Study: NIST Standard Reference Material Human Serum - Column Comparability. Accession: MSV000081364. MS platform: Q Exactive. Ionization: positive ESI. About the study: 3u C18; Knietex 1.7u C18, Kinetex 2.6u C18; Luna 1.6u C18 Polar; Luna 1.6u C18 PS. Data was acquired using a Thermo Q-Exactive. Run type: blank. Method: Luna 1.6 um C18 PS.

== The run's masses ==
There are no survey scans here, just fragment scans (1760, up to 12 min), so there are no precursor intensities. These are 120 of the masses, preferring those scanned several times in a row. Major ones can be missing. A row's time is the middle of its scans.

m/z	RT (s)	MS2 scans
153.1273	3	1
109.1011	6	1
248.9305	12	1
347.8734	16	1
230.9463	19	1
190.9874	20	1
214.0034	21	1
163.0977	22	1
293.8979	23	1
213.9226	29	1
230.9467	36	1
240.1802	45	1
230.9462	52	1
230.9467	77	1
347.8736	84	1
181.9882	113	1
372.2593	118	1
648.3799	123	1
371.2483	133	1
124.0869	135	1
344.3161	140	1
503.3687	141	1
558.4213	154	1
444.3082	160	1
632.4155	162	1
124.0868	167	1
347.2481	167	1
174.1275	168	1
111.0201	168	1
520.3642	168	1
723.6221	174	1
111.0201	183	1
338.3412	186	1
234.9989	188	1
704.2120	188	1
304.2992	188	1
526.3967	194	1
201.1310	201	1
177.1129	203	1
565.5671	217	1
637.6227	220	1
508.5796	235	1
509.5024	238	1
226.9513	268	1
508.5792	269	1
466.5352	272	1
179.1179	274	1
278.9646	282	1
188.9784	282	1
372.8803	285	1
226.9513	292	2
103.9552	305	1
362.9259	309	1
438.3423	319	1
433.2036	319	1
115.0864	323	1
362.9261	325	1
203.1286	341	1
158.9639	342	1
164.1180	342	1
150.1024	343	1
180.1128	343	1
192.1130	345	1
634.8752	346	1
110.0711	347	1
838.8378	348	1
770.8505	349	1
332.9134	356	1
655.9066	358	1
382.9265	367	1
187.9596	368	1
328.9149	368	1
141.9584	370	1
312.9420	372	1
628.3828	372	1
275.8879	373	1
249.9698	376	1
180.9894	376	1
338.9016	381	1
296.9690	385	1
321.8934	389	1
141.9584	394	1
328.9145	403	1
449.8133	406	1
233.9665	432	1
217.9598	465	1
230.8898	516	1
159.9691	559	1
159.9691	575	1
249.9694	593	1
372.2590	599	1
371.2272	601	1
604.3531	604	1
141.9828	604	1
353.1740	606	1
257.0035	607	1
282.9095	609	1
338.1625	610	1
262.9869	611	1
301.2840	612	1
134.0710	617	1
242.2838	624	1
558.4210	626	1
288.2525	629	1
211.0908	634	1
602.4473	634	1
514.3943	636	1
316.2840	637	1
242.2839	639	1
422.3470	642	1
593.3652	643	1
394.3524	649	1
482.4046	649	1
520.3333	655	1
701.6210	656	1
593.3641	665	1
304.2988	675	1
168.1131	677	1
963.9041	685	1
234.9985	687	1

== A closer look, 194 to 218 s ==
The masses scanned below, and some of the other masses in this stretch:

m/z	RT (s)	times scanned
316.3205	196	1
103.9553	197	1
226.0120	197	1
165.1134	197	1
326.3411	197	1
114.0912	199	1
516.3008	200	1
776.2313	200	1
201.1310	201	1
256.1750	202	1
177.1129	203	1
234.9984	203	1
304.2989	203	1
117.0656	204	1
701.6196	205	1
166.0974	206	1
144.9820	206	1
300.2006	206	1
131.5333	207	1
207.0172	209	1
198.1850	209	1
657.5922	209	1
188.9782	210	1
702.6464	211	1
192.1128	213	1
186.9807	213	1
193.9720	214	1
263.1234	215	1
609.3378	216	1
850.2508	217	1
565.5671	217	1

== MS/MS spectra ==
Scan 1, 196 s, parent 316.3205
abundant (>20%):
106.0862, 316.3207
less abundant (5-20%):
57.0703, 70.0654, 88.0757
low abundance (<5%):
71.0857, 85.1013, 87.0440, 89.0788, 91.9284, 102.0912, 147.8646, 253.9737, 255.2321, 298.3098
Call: The ion is C19H42NO2+. (p = 1.00).
Peak assignments:
  57.0703 C4H9+
  71.0857 C5H11+
  85.1013 C6H13+
  298.3098 C19H40NO+ (loss of H2O)
  316.3207 C19H42NO2+ (precursor)

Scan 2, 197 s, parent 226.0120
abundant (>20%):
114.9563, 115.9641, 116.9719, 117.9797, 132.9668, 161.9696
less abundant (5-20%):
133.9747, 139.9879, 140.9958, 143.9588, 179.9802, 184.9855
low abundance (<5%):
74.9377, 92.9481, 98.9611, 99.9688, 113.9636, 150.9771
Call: Reads as inorganic or metal-containing ion. (p = 0.80)

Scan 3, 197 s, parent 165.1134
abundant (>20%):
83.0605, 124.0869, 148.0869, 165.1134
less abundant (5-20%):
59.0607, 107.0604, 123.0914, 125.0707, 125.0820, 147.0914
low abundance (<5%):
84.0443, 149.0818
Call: The ion is C8H13N4+. (p = 1.00).
Peak assignments:
  59.0607 C2H7N2+
  83.0605 C4H7N2+ (loss of C4H6N2)
  107.0604 C6H7N2+ (loss of C2H6N2)
  123.0914 C7H11N2+ (loss of CH2N2)
  124.0869 C6H10N3+ (loss of C2H3N)
  125.0820 C5H9N4+ (loss of C3H4)
  148.0869 C8H10N3+ (loss of NH3)
  165.1134 C8H13N4+ (precursor)

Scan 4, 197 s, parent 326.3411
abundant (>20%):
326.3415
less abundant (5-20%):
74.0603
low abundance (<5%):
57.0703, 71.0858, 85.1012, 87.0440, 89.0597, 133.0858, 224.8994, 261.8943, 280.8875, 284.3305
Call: Ion C21H44NO+, likely [M+H]+ of C21H43NO; structure open. (p = 0.90).
Ranked candidates for C21H43NO [M+H]+:
  0.48 N-methyl-N-octadecylacetamide, CCCCCCCCCCCCCCCCCCN(C)C(C)=O
  0.52 other
Peak assignments:
  57.0703 C4H9+
  71.0858 C5H11+
  74.0603 C3H8NO+
  85.1012 C6H13+
  284.3305 C19H42N+ (loss of C2H2O)
  326.3415 C21H44NO+ (precursor)

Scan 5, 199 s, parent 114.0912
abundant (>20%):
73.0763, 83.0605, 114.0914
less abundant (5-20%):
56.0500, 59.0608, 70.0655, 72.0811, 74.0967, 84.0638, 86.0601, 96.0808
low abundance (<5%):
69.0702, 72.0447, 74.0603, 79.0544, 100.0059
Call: Ion C6H12NO+, likely [M+H]+ of C6H11NO; structure open.

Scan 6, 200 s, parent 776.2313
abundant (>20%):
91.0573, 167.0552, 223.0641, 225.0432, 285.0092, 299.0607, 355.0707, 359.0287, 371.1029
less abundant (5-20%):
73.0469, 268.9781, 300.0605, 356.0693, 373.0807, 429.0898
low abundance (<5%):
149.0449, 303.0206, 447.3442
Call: Reads as siloxane background ion. (p = 0.95)

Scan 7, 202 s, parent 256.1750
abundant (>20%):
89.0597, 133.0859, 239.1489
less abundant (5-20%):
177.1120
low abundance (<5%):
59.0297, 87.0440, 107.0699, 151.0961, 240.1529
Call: [M+NH4]+ of C10H22O6; best candidate, uncertain: pentaethylene glycol, OCCOCCOCCOCCOCCO. (p = 0.64).
Ranked candidates for C10H22O6 [M+NH4]+:
  0.64 pentaethylene glycol, OCCOCCOCCOCCOCCO
  0.36 other
Peak assignments:
  89.0597 C4H9O2+
  133.0859 C6H13O3+
  177.1120 C8H17O4+
  239.1489 C10H23O6+ (loss of NH3)

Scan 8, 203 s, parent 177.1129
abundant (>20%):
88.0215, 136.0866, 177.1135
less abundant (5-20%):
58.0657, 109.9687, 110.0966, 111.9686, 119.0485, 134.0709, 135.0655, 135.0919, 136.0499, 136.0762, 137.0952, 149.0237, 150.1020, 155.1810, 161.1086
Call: Ion formula probably C9H13N4+. (p = 0.75).
Peak assignments:
  58.0657 C3H8N+
  110.0966 C7H12N+ (loss of C2HN3)
  119.0485 C6H5N3+•
  134.0709 C7H8N3+ (loss of C2H5N)
  135.0919 C8H11N2+ (loss of CH2N2)
  136.0866 C7H10N3+ (loss of C2H3N)
  137.0952 C7H11N3+•
  150.1020 C8H12N3+ (loss of HCN)
  177.1135 C9H13N4+ (precursor)

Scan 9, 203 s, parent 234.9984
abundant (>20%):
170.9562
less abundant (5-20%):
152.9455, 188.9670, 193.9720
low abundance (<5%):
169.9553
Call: Reads as inorganic or metal-containing ion. (p = 0.80)

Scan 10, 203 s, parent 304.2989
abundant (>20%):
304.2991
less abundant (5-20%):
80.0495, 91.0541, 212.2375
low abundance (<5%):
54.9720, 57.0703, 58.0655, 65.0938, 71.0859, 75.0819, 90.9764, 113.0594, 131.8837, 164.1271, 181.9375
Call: Tentatively Benzododecinium, CCCCCCCCCCCC[N+](C)(C)Cc1ccccc1 or a related isomer (C21H38N, [M]+). (p = 0.69).
Ranked candidates for C21H38N [M]+:
  0.34 Benzododecinium, CCCCCCCCCCCC[N+](C)(C)Cc1ccccc1
  0.06 Cetylpyridinium, CCCCCCCCCCCCCCCC[n+]1ccccc1
  0.60 other
Peak assignments:
  57.0703 C4H9+
  58.0655 C3H8N+
  71.0859 C5H11+
  80.0495 C5H6N+
  91.0541 C7H7+
  212.2375 C14H30N+ (loss of C7H8)
  304.2991 C21H38N+ (precursor)

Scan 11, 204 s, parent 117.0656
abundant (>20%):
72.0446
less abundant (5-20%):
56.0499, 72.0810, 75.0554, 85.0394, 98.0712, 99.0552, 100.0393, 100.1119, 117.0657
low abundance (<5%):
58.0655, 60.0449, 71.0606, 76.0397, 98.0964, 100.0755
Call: Ion C4H9N2O2+, likely [M+H]+ of C4H8N2O2; structure open. (p = 0.94).
Peak assignments:
  56.0499 C3H6N+ (loss of CH3NO2)
  72.0446 C3H6NO+ (loss of CH3NO)
  75.0554 C2H7N2O+ (loss of C2H2O)
  85.0394 C3H5N2O+ (loss of CH4O)
  99.0552 C4H7N2O+ (loss of H2O)
  100.0393 C4H6NO2+ (loss of NH3)
  117.0657 C4H9N2O2+ (precursor)

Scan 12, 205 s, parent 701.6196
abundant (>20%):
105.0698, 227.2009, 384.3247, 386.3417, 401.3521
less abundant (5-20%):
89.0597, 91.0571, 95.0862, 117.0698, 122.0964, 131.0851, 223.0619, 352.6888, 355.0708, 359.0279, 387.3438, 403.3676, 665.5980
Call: Ranked ion formulas (unconfirmed): C44H81N2O4+, score 0.12.

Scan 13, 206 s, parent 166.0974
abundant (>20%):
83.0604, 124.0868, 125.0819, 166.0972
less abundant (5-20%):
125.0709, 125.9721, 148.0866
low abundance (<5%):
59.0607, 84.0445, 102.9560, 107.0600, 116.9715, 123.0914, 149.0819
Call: Ion C8H12N3O+, likely [M+H]+ of C8H11N3O; structure open. (p = 0.88).
Ranked candidates for C8H11N3O [M+H]+:
  0.09 N-(2,5-dimethylpyrimidin-4-yl)acetamide, CC(=O)Nc1nc(C)ncc1C (in silico)
  0.04 CC(=O)Nc1cnc(C)nc1C (in silico)
  0.04 CC(=O)Nc1nc(C)cnc1C (in silico)
  0.83 other
Peak assignments:
  83.0604 C4H7N2+ (loss of C4H5NO)
  107.0600 C6H7N2+ (loss of C2H5NO)
  124.0868 C6H10N3+ (loss of C2H2O)
  125.0709 C6H9N2O+ (loss of C2H3N)
  148.0866 C8H10N3+ (loss of H2O)
  166.0972 C8H12N3O+ (precursor)

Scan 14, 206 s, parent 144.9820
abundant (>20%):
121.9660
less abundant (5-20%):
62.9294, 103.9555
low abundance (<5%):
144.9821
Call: Reads as inorganic or metal-containing ion. (p = 0.80)

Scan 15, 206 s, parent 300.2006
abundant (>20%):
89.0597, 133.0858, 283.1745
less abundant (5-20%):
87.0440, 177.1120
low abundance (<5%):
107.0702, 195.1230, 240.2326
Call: [M+NH4]+ of C12H26O7; best candidate, uncertain: Hexaethylene glycol, OCCOCCOCCOCCOCCOCCO. (p = 0.53). Class: Organooxygen compounds.
Ranked candidates for C12H26O7 [M+NH4]+:
  0.53 Hexaethylene glycol, OCCOCCOCCOCCOCCOCCO
  0.47 other
Peak assignments:
  87.0440 C4H7O2+
  89.0597 C4H9O2+
  107.0702 C4H11O3+
  133.0858 C6H13O3+
  283.1745 C12H27O7+ (loss of NH3)

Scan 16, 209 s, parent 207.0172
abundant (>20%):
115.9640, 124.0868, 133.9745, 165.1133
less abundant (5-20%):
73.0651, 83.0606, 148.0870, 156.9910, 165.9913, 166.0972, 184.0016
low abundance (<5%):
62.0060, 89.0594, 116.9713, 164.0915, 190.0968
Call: Not annotated.

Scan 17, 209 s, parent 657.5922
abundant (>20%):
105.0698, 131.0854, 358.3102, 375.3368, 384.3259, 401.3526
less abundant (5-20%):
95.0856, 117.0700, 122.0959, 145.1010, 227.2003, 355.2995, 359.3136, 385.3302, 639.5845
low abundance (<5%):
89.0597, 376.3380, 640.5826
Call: Ion formula probably C42H77N2O3+. (p = 0.65).
Peak assignments:
  95.0856 C7H11+
  105.0698 C8H9+
  117.0700 C9H9+
  122.0959 C8H12N+
  131.0854 C10H11+
  145.1010 C11H13+
  227.2003 C14H27O2+
  355.2995 C25H39O+
  358.3102 C24H40NO+
  375.3368 C24H43N2O+
  384.3259 C26H42NO+
  401.3526 C26H45N2O+
  639.5845 C42H75N2O2+ (loss of H2O)

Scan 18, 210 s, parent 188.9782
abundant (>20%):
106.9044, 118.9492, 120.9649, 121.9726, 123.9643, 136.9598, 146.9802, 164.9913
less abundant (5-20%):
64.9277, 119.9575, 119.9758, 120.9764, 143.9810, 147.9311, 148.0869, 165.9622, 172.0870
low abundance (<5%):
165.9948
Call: Reads as inorganic or metal-containing ion. (p = 0.80)

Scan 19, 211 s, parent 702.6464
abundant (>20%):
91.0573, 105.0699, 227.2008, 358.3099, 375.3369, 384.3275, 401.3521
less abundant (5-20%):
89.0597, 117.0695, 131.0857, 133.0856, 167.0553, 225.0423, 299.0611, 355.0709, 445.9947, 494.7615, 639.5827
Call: Unknown.

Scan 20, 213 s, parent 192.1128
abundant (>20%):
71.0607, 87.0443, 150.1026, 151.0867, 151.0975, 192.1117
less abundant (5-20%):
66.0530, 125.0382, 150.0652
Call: Ion C10H14N3O+, likely [M+H]+ of C10H13N3O; structure open. (p = 0.81).
Peak assignments:
  71.0607 C3H7N2+
  150.0652 C7H8N3O+ (loss of C3H6)
  150.1026 C8H12N3+ (loss of C2H2O)
  151.0867 C8H11N2O+ (loss of C2H3N)
  192.1117 C10H14N3O+ (precursor)

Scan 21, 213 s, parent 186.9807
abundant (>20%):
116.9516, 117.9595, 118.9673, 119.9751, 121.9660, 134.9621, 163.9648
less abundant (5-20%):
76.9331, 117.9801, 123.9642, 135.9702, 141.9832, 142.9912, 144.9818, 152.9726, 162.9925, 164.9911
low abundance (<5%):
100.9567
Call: Reads as inorganic or metal-containing ion. (p = 0.80)

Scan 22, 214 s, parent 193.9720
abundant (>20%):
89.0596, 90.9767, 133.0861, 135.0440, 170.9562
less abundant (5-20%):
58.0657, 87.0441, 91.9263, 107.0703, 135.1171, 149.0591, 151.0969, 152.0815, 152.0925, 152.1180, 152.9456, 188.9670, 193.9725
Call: No confident match or formula.

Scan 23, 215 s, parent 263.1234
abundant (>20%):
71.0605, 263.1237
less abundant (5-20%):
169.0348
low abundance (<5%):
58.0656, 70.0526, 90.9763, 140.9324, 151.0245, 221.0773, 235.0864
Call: Precursor loses C3H6 to 221.0773.

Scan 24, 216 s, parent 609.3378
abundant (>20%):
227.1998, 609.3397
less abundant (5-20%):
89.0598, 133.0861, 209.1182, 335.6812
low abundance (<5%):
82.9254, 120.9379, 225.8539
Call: [M+Na]+ of C34H50O8; best candidate, uncertain: Cc1cc(CCC(=O)OCCOCCOCCOC(=O)CCc2cc(C)c(O)c(C(C)(C)C)c2)cc(C(C)(C)C)c1O. Another ion of the same compound would help confirm this. (p = 0.65).
Peak assignments:
  209.1182 C12H17O3+
  227.1998 C14H27O2+
  609.3397 C34H50NaO8+ (precursor)

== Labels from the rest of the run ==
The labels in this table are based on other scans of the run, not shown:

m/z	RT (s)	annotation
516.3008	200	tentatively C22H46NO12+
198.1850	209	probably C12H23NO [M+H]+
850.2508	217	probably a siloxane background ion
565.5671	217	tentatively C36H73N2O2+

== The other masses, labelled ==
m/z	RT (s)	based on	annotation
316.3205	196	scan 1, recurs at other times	C19H42NO2+ (perhaps background, or a peak's tail)
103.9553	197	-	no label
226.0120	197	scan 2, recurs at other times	probably an inorganic or metal-containing ion (perhaps background, or a peak's tail)
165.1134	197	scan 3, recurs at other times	C8H13N4+ (perhaps background, or a peak's tail)
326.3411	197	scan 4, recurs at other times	probably C21H43NO [M+H]+ (perhaps background, or a peak's tail)
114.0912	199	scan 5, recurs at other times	probably C6H11NO [M+H]+ (perhaps background, or a peak's tail)
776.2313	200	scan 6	probably a siloxane background ion
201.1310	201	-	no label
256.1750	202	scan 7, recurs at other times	tentatively pentaethylene glycol, C10H22O6 [M+NH4]+, usually a lab contaminant (perhaps background, or a peak's tail)
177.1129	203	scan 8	tentatively C9H13N4+
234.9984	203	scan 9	probably an inorganic or metal-containing ion
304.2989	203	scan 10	tentatively Benzododecinium or an isomer, C21H38N [M]+, usually a lab contaminant
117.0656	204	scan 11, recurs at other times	probably C4H8N2O2 [M+H]+ (perhaps background, or a peak's tail)
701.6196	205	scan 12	no label
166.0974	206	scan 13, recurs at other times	probably C8H11N3O [M+H]+ (perhaps background, or a peak's tail)
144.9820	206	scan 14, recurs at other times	probably an inorganic or metal-containing ion (perhaps background, or a peak's tail)
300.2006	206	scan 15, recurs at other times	tentatively Hexaethylene glycol, C12H26O7 [M+NH4]+, usually a lab contaminant (perhaps background, or a peak's tail)
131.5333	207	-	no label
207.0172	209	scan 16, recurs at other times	no label (perhaps background, or a peak's tail)
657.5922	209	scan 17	tentatively C42H77N2O3+
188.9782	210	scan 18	probably an inorganic or metal-containing ion
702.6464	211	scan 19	no label
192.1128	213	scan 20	probably C10H13N3O [M+H]+
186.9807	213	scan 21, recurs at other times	probably an inorganic or metal-containing ion (perhaps background, or a peak's tail)
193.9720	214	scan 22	no label
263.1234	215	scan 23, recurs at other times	no label (perhaps background, or a peak's tail)
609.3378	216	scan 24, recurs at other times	tentatively Cc1cc(CCC(=O)OCCOCCOCCOC(=O)CCc2cc(C)c(O)c(C(C)(C)C)c2)cc(C(C)(C)C)c1O, C34H50O8 [M+Na]+, usually a lab contaminant (perhaps background, or a peak's tail)